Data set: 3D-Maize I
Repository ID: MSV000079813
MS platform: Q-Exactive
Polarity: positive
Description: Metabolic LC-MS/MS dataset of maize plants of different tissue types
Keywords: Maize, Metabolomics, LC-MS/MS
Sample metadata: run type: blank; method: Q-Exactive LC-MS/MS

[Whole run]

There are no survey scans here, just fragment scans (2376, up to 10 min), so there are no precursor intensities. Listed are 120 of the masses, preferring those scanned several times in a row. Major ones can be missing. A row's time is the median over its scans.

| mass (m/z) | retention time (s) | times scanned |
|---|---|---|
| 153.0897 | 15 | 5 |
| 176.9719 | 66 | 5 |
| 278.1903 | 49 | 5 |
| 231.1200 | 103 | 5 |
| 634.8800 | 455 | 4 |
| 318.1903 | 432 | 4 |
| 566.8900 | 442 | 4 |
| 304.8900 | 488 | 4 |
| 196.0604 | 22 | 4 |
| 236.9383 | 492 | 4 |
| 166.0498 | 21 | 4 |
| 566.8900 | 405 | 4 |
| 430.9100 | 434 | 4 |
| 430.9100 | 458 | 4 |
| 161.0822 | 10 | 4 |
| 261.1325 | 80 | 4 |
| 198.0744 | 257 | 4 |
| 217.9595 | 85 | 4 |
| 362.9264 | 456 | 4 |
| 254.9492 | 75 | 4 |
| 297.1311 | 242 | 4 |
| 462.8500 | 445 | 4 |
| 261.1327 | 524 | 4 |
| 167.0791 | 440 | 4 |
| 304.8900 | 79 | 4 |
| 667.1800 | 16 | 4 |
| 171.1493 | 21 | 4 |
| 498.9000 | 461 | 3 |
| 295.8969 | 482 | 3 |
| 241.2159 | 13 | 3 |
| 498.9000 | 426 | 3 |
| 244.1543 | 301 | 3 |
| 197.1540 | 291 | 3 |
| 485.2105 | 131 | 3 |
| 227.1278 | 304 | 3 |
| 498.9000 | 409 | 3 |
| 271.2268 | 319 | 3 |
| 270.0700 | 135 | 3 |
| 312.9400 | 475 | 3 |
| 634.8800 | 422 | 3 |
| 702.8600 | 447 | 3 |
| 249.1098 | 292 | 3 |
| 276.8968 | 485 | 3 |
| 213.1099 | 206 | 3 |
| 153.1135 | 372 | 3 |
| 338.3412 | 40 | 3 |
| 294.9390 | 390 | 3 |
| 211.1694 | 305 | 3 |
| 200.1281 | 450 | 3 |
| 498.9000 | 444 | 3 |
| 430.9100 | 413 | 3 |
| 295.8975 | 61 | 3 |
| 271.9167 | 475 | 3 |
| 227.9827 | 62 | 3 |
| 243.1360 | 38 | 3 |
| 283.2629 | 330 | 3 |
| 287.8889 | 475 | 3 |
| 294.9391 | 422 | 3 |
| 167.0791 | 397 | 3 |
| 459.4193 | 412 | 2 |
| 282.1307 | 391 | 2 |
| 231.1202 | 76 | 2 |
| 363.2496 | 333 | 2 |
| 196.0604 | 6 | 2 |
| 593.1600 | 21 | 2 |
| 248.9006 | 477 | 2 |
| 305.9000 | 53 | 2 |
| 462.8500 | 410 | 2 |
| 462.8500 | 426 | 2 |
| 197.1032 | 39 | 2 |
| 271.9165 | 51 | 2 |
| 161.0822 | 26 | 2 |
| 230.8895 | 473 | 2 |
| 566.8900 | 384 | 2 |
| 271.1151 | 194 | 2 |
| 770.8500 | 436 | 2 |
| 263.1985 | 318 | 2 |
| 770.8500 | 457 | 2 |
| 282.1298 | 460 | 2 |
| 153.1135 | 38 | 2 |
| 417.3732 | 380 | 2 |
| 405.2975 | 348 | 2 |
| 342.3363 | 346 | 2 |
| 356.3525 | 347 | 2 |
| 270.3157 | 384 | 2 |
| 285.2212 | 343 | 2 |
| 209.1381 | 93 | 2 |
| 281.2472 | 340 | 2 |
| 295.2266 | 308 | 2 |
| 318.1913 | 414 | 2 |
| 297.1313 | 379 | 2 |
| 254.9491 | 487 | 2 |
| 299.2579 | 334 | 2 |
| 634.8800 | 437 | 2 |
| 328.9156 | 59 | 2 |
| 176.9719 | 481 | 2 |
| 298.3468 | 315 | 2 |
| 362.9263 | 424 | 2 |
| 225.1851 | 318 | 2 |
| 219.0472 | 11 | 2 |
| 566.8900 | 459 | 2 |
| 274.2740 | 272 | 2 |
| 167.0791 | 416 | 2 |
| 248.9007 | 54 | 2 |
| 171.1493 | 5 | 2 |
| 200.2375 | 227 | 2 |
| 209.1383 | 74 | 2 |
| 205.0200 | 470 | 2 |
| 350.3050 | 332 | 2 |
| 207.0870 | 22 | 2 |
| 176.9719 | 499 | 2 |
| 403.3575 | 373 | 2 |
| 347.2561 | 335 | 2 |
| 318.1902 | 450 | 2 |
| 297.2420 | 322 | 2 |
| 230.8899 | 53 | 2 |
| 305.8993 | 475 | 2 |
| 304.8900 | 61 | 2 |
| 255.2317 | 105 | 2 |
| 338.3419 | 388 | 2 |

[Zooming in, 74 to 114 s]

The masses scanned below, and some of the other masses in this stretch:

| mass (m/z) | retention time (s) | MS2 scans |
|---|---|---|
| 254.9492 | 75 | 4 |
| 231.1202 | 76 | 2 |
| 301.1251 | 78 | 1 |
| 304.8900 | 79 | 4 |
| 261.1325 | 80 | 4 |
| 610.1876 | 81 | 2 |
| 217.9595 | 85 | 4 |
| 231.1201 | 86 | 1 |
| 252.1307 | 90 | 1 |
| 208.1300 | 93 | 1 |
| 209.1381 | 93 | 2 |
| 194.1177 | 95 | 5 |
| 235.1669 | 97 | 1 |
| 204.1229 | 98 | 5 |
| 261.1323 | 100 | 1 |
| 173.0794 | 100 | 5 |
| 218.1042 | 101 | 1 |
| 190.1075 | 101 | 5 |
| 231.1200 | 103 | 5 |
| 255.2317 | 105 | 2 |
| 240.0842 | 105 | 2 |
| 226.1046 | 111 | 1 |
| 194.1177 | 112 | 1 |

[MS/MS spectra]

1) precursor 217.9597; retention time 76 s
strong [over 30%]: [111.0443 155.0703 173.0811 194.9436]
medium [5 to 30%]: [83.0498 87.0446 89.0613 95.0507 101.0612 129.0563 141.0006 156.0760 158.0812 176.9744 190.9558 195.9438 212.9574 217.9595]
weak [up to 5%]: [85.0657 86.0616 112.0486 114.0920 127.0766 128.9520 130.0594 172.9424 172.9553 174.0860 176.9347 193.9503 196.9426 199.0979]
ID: No confident formula. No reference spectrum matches.

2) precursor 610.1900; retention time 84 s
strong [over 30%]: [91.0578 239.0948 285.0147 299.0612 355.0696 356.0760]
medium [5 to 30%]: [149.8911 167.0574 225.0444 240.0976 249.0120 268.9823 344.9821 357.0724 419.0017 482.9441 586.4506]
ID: Reads as siloxane background ion. Estimated probability 0.95.

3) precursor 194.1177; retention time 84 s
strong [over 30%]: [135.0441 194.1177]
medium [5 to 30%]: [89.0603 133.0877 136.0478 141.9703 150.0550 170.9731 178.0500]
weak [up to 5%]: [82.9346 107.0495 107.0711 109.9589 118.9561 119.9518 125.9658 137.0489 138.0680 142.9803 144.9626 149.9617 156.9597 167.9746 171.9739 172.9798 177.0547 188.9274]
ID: Ion formula C11H16NO2+; adduct and structure open. Estimated probability 0.99.
Annotated peaks: 194.1177 = C11H16NO2+ (precursor); 150.0550 = C8H8NO2+; 135.0441 = C8H7O2+; 107.0495 = C7H7O+
Possible structures for C11H16NO2 [M]+ (probability): (4-carboxyphenyl)methyl-trimethylazanium, C[N+](C)(C)Cc1ccc(C(=O)O)cc1 (0.15); C[N+](C)(C)CC(=O)c1ccc(O)cc1 (in silico) (0.07); other (0.78)

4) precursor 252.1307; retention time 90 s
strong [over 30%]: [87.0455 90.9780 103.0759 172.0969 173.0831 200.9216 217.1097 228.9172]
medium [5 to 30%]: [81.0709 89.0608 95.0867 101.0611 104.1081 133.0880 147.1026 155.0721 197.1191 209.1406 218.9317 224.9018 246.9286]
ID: Small ions: 103.0759 C5H11O2+. No confident formula. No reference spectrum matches.

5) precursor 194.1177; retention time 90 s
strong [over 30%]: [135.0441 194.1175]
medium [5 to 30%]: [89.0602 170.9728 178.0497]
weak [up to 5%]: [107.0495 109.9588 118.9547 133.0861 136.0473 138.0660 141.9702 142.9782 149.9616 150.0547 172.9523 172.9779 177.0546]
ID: Ion formula C11H16NO2+; adduct and structure open. Estimated probability 0.99.
Annotated peaks: 194.1175 = C11H16NO2+ (precursor); 150.0547 = C8H8NO2+; 135.0441 = C8H7O2+; 107.0495 = C7H7O+

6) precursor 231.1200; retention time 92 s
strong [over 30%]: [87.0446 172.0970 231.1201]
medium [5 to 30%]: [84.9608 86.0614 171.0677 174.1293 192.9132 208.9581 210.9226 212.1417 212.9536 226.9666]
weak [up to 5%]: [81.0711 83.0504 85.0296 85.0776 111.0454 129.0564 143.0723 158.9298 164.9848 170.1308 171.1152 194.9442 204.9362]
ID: Ion formula C9H20NaO5+; adduct and structure open. Another ion of the same compound would help confirm this.

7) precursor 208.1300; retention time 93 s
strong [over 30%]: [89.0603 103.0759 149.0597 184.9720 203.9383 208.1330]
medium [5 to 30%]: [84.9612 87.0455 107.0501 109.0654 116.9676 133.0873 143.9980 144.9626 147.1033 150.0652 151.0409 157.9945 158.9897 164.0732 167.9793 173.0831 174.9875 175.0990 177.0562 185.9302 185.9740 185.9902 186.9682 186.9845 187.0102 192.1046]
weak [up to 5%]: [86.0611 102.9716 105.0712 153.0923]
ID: Small ions: 133.0873 C6H13O3+, 103.0759 C5H11O2+, 89.0603 C4H9O2+. Possible markers: 89.0603 (polyethylene glycol unit). No confident formula. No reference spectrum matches.

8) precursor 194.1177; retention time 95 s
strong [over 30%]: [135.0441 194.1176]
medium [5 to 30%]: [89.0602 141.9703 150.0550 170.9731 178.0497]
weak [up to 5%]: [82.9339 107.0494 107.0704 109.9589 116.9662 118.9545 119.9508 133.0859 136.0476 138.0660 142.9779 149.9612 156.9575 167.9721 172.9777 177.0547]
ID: Ion formula C11H16NO2+; adduct and structure open. Estimated probability 0.99.
Annotated peaks: 194.1176 = C11H16NO2+ (precursor); 150.0550 = C8H8NO2+; 135.0441 = C8H7O2+; 107.0494 = C7H7O+
Possible structures for C11H16NO2 [M]+ (probability): (4-carboxyphenyl)methyl-trimethylazanium, C[N+](C)(C)Cc1ccc(C(=O)O)cc1 (0.15); C[N+](C)(C)CC(=O)c1ccc(O)cc1 (in silico) (0.07); other (0.78)

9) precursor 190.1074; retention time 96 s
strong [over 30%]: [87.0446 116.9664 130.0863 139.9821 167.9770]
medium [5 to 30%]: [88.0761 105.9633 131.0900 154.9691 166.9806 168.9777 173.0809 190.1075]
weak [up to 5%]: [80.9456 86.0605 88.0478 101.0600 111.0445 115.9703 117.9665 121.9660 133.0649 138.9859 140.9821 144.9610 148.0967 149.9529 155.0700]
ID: Ion formula C8H16NO4+; adduct and structure open. Estimated probability 1.00. Likely class: Carboxylic acids and derivatives.
Annotated peaks: 190.1075 = C8H16NO4+ (precursor); 173.0809 = C8H13O4+; 130.0863 = C6H12NO2+; 101.0600 = C5H9O2+; 88.0761 = C4H10NO+; 87.0446 = C4H7O2+; 86.0605 = C4H8NO+

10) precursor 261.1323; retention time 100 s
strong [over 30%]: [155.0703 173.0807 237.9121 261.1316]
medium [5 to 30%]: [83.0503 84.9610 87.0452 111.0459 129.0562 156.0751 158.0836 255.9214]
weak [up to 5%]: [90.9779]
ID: Small ions: 83.0503 C5H7O+. No confident formula. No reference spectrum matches.

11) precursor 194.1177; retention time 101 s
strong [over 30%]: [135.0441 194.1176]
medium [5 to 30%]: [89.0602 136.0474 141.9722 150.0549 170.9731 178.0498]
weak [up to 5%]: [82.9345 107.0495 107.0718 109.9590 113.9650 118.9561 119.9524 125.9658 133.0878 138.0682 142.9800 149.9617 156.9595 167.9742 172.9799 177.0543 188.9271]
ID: Ion formula C11H16NO2+; adduct and structure open. Estimated probability 0.99.
Annotated peaks: 194.1176 = C11H16NO2+ (precursor); 150.0549 = C8H8NO2+; 135.0441 = C8H7O2+; 107.0495 = C7H7O+
Possible structures for C11H16NO2 [M]+ (probability): (4-carboxyphenyl)methyl-trimethylazanium, C[N+](C)(C)Cc1ccc(C(=O)O)cc1 (0.15); C[N+](C)(C)CC(=O)c1ccc(O)cc1 (in silico) (0.07); other (0.78)

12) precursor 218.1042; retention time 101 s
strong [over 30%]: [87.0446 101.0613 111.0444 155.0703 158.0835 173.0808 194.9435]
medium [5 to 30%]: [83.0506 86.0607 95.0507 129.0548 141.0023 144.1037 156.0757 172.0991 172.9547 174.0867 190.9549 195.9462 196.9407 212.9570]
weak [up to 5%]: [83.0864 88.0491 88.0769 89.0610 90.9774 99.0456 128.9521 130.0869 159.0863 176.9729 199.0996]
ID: Precursor loses C2H4O2 to 158.0835. Small ions: 87.0446 C4H7O2+, 86.0607 C4H8NO+. No confident formula. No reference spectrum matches.

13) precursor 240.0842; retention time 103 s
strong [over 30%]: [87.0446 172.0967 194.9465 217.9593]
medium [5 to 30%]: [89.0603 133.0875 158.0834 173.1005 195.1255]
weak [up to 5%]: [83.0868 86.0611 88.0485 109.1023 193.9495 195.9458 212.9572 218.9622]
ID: C9H15NNaO5+; most likely C9H15NO5 as [M+Na]+. No structure assigned. Estimated probability 0.92. Likely class: Carboxylic acids and derivatives. Another ion of the same compound would help confirm this.
Annotated peaks: 172.0967 = C8H14NO3+; 133.0875 = C6H13O3+; 89.0603 = C4H9O2+; 87.0446 = C4H7O2+

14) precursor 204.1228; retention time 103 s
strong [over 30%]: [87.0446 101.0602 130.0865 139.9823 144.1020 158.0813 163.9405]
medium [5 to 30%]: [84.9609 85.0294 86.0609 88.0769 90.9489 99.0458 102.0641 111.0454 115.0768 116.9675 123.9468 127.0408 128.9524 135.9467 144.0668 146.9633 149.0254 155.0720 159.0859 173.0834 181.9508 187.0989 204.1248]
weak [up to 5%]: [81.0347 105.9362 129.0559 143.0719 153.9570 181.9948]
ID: Ion formula C9H18NO4+; adduct and structure open. Estimated probability 0.99. Likely class: Carboxylic acids and derivatives.
Annotated peaks: 204.1248 = C9H18NO4+ (precursor); 158.0813 = C7H12NO3+; 155.0720 = C8H11O3+; 144.1020 = C7H14NO2+; 144.0668 = C6H10NO3+; 143.0719 = C7H11O3+; 130.0865 = C6H12NO2+; 129.0559 = C6H9O3+; 115.0768 = C6H11O2+; 111.0454 = C6H7O2+; 101.0602 = C5H9O2+; 88.0769 = C4H10NO+; 87.0446 = C4H7O2+; 86.0609 = C4H8NO+; 85.0294 = C4H5O2+; 81.0347 = C5H5O+

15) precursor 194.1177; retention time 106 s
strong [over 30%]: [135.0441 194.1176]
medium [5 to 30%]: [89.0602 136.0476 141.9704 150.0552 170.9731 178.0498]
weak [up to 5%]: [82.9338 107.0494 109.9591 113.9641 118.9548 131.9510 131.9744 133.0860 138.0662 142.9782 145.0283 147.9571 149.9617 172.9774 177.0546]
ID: Ion formula C11H16NO2+; adduct and structure open. Estimated probability 0.99.
Annotated peaks: 194.1176 = C11H16NO2+ (precursor); 150.0552 = C8H8NO2+; 135.0441 = C8H7O2+; 107.0494 = C7H7O+
Possible structures for C11H16NO2 [M]+ (probability): (4-carboxyphenyl)methyl-trimethylazanium, C[N+](C)(C)Cc1ccc(C(=O)O)cc1 (0.15); C[N+](C)(C)CC(=O)c1ccc(O)cc1 (in silico) (0.07); other (0.78)

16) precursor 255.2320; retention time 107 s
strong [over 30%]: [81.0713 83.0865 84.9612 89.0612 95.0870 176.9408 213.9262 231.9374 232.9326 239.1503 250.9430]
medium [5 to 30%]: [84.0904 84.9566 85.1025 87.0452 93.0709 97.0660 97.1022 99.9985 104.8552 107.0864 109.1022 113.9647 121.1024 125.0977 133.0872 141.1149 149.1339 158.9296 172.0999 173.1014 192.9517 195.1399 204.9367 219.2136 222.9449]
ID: Ion formula probably C16H31O2+. The call may need more than this one scan. Much of the strong signal is not assigned to this ion.

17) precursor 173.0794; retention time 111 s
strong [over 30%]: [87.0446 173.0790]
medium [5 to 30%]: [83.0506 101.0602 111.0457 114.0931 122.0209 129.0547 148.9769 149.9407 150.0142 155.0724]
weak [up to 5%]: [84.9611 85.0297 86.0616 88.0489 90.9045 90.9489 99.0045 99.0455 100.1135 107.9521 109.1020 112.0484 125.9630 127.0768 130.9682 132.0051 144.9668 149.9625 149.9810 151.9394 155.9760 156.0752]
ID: Ion formula probably C6H14NaO4+. The call may need more than this one scan.

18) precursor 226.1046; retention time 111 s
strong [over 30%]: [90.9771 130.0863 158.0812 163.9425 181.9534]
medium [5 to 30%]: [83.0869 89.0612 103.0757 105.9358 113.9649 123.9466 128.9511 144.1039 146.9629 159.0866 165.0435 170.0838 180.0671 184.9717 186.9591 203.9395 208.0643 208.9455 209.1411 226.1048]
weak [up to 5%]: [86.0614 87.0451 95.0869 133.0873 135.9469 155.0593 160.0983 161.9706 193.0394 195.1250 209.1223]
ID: Ion formula C9H17NNaO4+; adduct and structure open. Another ion of the same compound would help confirm this. Much of the strong signal is not assigned to this ion.

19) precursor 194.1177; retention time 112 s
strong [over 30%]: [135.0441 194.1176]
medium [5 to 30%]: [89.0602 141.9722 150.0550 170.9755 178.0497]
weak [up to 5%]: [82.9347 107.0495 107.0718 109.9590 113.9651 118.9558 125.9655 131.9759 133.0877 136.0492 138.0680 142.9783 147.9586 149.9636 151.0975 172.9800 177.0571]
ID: Ion formula C11H16NO2+; adduct and structure open. Estimated probability 0.99.
Annotated peaks: 194.1176 = C11H16NO2+ (precursor); 150.0550 = C8H8NO2+; 135.0441 = C8H7O2+; 107.0495 = C7H7O+
Possible structures for C11H16NO2 [M]+ (probability): (4-carboxyphenyl)methyl-trimethylazanium, C[N+](C)(C)Cc1ccc(C(=O)O)cc1 (0.15); C[N+](C)(C)CC(=O)c1ccc(O)cc1 (in silico) (0.07); other (0.78)

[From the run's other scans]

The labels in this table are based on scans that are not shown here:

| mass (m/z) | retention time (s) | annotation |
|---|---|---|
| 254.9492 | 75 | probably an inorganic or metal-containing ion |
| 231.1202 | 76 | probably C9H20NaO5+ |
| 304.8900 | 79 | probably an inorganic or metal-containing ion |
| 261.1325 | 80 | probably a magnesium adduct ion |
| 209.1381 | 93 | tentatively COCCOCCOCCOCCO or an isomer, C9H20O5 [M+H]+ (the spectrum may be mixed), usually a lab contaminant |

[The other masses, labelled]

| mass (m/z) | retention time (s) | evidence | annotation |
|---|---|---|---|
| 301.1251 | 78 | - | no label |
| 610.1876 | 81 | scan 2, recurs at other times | probably a siloxane background ion (perhaps background, or a peak's tail) |
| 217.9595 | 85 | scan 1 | no label |
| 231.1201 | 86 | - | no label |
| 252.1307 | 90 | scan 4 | no label |
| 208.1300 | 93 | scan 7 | no label |
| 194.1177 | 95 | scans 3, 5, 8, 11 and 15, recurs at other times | C11H16NO2+ (perhaps background, or a peak's tail) |
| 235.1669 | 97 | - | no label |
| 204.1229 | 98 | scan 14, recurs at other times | C9H18NO4+ (perhaps background, or a peak's tail) |
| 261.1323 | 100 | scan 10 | no label |
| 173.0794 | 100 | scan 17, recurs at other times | tentatively C6H14NaO4+ (perhaps background, or a peak's tail) |
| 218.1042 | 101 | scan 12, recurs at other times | no label (perhaps background, or a peak's tail) |
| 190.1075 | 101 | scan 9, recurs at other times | C8H16NO4+ (perhaps background, or a peak's tail) |
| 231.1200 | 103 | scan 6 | probably C9H20NaO5+ |
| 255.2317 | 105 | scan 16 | tentatively C16H31O2+ (the spectrum may be mixed) |
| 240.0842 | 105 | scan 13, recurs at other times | probably C9H15NO5 [M+Na]+ (perhaps background, or a peak's tail) |
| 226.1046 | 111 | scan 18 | probably C9H17NNaO4+ (the spectrum may be mixed) |
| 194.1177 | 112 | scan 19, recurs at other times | C11H16NO2+ (perhaps background, or a peak's tail) |